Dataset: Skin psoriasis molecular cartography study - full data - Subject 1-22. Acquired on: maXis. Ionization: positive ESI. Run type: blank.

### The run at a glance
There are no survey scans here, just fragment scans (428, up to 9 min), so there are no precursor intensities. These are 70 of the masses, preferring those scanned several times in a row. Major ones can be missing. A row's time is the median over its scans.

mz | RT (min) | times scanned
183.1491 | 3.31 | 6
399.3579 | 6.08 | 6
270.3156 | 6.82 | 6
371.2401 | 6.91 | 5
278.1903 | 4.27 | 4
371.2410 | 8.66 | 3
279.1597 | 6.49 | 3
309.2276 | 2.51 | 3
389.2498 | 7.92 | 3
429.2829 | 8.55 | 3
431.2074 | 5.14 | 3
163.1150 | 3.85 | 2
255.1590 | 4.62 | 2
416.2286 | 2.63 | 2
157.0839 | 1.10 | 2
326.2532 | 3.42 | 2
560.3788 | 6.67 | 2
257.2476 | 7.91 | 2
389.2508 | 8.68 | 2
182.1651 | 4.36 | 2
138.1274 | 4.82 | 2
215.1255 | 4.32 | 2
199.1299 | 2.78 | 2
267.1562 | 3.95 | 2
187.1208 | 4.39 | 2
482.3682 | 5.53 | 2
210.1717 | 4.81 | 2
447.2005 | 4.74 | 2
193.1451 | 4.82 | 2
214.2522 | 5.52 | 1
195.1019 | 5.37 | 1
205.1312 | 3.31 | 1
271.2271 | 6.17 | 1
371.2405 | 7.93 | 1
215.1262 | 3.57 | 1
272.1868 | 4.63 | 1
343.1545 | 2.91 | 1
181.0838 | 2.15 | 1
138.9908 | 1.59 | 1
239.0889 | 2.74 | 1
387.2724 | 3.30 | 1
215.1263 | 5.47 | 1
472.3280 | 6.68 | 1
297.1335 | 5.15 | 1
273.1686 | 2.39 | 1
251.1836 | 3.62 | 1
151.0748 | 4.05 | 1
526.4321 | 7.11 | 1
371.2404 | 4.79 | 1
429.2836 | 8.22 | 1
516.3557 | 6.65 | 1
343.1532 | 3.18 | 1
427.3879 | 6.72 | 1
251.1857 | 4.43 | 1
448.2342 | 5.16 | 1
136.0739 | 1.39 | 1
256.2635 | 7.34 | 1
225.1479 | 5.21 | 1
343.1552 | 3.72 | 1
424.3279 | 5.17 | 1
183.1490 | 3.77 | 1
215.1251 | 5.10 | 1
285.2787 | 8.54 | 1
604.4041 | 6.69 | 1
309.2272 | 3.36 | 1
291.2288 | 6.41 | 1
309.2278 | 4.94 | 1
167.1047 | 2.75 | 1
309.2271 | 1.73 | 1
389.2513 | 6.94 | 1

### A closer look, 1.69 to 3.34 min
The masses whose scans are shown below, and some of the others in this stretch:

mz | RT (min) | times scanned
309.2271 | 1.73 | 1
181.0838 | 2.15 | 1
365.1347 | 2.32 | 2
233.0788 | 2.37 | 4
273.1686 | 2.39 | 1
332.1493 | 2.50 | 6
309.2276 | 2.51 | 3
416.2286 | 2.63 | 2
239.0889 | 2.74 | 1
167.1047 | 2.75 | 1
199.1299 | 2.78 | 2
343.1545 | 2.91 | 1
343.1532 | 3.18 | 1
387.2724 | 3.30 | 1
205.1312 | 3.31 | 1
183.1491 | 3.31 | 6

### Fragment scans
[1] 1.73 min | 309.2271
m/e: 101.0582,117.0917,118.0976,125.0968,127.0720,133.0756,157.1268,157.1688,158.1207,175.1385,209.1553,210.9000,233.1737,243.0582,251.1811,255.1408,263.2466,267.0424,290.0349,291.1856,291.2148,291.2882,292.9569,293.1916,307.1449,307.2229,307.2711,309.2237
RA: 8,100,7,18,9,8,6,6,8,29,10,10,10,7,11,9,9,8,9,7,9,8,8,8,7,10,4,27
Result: Tentatively PPG (5), CC(O)COC(C)COC(C)COC(C)COC(C)CO or a related isomer (C15H32O6, [M+H]+). Confidence 0.58.
Ranked candidates for C15H32O6 [M+H]+: PPG (5), CC(O)COC(C)COC(C)COC(C)COC(C)CO 0.43; none of these 0.57
Fragment ions: 309.2237: precursor; 291.2148: C15H31O5+ loss of H2O; 233.1737: C12H25O4+ loss of C3H8O2; 125.0968: C8H13O+; 117.0917: C6H13O2+

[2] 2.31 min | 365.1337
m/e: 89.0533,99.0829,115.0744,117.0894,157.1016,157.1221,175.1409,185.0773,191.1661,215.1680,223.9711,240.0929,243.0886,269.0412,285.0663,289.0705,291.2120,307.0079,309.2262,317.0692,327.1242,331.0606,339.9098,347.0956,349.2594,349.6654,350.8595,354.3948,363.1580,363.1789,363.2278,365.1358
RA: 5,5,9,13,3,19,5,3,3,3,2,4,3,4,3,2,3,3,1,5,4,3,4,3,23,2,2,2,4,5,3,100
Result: Ion formula probably C20H22NaO5+. Another ion of the same compound would help confirm this.

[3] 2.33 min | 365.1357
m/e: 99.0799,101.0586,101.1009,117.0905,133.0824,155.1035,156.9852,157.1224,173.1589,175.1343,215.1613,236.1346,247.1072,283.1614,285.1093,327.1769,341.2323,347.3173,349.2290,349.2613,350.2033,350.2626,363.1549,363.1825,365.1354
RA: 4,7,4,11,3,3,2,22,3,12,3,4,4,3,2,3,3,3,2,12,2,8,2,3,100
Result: Ion formula probably C20H22NaO5+. Another ion of the same compound would help confirm this.

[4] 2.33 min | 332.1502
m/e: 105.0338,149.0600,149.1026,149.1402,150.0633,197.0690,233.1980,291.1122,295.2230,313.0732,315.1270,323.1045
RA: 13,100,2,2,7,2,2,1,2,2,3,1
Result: [M+NH4]+ of C18H18O5; best candidate, uncertain: Diethylene glycol dibenzoate, O=C(OCCOCCOC(=O)c1ccccc1)c1ccccc1. Confidence 0.65.
Ranked candidates for C18H18O5 [M+NH4]+: Diethylene glycol dibenzoate, O=C(OCCOCCOC(=O)c1ccccc1)c1ccccc1 0.65; none of these 0.35
Fragment ions: 149.0600: C9H9O2+; 105.0338: C7H5O+

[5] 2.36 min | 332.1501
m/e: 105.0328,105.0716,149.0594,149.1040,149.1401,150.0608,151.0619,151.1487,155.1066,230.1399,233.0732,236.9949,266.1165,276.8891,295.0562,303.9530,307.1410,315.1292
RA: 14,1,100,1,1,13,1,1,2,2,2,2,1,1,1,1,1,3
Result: [M+NH4]+ of C18H18O5; best candidate, uncertain: Diethylene glycol dibenzoate, O=C(OCCOCCOC(=O)c1ccccc1)c1ccccc1. Confidence 0.65. Likely class: Benzene and substituted derivatives.
Ranked candidates for C18H18O5 [M+NH4]+: Diethylene glycol dibenzoate, O=C(OCCOCCOC(=O)c1ccccc1)c1ccccc1 0.65; none of these 0.35
Fragment ions: 149.0594: C9H9O2+; 105.0328: C7H5O+

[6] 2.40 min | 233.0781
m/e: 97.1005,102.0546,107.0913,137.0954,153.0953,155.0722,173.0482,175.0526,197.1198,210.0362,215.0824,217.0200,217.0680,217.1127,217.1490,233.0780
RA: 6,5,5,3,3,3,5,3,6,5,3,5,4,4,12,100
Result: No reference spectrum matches. No formula scored well. By mass alone: 102.0546 C4H8NO2+, 97.1005 C7H13+.

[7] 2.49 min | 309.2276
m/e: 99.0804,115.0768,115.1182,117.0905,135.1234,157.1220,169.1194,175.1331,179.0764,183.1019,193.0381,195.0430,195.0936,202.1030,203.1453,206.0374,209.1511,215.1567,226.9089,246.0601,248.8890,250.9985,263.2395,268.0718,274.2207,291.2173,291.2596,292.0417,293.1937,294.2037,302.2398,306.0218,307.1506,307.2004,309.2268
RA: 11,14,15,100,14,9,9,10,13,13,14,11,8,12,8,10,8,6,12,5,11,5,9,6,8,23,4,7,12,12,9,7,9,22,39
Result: Ion formula probably C15H33O6+. Confidence 0.57.
Ranked candidates for C15H32O6 [M+H]+: PPG (5), CC(O)COC(C)COC(C)COC(C)COC(C)CO 0.43; none of these 0.57
Fragment ions: 309.2268: precursor; 293.1937: C14H29O6+ loss of CH4; 291.2173: C15H31O5+ loss of H2O; 175.1331: C9H19O3+; 157.1220: C9H17O2+; 117.0905: C6H13O2+; 99.0804: C6H11O+

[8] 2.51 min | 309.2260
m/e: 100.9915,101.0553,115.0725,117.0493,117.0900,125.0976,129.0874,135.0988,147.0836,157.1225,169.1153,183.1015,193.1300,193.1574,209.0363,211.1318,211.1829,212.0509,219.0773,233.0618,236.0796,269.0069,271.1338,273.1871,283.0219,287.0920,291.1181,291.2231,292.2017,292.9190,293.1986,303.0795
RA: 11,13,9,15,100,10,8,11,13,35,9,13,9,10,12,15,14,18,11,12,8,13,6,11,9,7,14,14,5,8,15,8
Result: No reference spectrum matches. Formula candidates: C16H29N4O2+ 0.25; C15H33O6+ 0.12.

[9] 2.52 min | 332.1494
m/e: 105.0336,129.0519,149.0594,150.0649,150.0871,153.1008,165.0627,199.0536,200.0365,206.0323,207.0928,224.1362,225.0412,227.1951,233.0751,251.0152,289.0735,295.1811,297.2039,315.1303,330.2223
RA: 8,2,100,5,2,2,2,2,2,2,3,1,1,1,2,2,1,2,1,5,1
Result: Ion formula C18H22NO5+; adduct and structure open. This scan alone may not settle the call. Confidence 0.97.
Fragment ions: 149.0594: C9H9O2+; 105.0336: C7H5O+

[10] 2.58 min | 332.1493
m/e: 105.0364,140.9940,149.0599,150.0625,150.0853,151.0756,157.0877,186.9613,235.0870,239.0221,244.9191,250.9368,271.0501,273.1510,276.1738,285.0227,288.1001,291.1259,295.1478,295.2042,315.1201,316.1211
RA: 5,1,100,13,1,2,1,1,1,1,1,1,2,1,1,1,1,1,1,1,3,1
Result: Ion formula C18H22NO5+; adduct and structure open. This scan alone may not settle the call. Confidence 0.92.
Fragment ions: 149.0599: C9H9O2+

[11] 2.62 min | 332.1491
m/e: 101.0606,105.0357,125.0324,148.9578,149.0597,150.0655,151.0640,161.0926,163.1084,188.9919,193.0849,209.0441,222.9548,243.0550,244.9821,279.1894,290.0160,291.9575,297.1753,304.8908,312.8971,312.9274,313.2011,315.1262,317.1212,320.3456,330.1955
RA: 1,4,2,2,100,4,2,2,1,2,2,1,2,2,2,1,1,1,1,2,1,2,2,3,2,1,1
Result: Ion formula C18H22NO5+; adduct and structure open. This scan alone may not settle the call. Confidence 0.92.
Fragment ions: 149.0597: C9H9O2+

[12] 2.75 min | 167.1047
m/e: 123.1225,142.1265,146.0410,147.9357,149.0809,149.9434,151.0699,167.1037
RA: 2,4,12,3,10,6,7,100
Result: Ion formula probably C6H11N6+.

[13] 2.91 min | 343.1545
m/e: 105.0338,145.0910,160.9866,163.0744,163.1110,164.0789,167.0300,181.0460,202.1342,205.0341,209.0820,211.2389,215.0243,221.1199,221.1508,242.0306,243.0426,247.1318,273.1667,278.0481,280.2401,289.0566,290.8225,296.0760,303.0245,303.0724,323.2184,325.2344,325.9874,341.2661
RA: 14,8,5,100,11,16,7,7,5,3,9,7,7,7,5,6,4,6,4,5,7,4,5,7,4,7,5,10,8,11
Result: [M+H]+ of C20H22O5; best candidate, uncertain: Di(propylene glycol) dibenzoate, CC(COCC(C)OC(=O)c1ccccc1)OC(=O)c1ccccc1. Confidence 0.52.
Ranked candidates for C20H22O5 [M+H]+: Di(propylene glycol) dibenzoate, CC(COCC(C)OC(=O)c1ccccc1)OC(=O)c1ccccc1 0.52; 2-(2-benzoyloxypropoxy)propyl benzoate, CC(COC(=O)c1ccccc1)OCC(C)OC(=O)c1ccccc1 0.10; none of these 0.38
Fragment ions: 247.1318: C15H19O3+ loss of C5H4O2; 209.0820: C11H13O4+; 163.1110: C11H15O+; 163.0744: C10H11O2+; 105.0338: C7H5O+

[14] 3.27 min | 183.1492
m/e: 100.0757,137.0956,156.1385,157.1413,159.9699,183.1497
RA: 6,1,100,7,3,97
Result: Likely formula C10H18N2O ([M+H]+, ion C10H19N2O+). Confidence 0.98.
Fragment ions: 183.1497: precursor; 156.1385: C9H18NO+ loss of HCN; 100.0757: C5H10NO+ loss of C5H9N

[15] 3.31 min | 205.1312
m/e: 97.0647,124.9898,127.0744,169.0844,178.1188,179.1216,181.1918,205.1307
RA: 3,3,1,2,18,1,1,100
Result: Appears at about the same time as scan 14, and the two masses fit one molecule, C10H18N2O, as [M+H]+ there and [M+Na]+ here. So this ion is probably C10H18N2NaO+.
Fragment ions: 205.1307: precursor; 178.1188: C9H17NNaO+ loss of HCN; 97.0647: C6H9O+

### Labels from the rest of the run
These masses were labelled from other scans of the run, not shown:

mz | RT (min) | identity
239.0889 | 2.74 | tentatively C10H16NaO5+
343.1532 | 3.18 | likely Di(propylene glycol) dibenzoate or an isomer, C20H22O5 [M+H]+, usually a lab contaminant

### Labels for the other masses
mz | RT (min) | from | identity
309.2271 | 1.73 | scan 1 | tentatively PPG (5) or an isomer, C15H32O6 [M+H]+, usually a lab contaminant
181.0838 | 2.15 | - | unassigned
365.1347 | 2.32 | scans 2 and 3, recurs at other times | tentatively C20H22NaO5+ (perhaps background, or a peak's tail)
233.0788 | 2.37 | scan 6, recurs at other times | unassigned (perhaps background, or a peak's tail)
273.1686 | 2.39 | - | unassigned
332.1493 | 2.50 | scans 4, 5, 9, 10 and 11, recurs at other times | tentatively Diethylene glycol dibenzoate, C18H18O5 [M+NH4]+, usually a lab contaminant (perhaps background, or a peak's tail)
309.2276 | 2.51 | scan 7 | tentatively C15H33O6+
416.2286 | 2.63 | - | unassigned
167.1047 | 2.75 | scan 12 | tentatively C6H11N6+
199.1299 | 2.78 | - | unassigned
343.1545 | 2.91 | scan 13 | tentatively Di(propylene glycol) dibenzoate, C20H22O5 [M+H]+, usually a lab contaminant
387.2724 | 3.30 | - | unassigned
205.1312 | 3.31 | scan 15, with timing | probably [M+Na]+ of the molecule that gives 183.1491 (C10H18N2O)
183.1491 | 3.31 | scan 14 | probably C10H18N2O [M+H]+

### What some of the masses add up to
- At 3.31 min, 2 masses probably come from one molecule, C10H18N2O: 183.1491 [M+H]+ and 205.1312 [M+Na]+.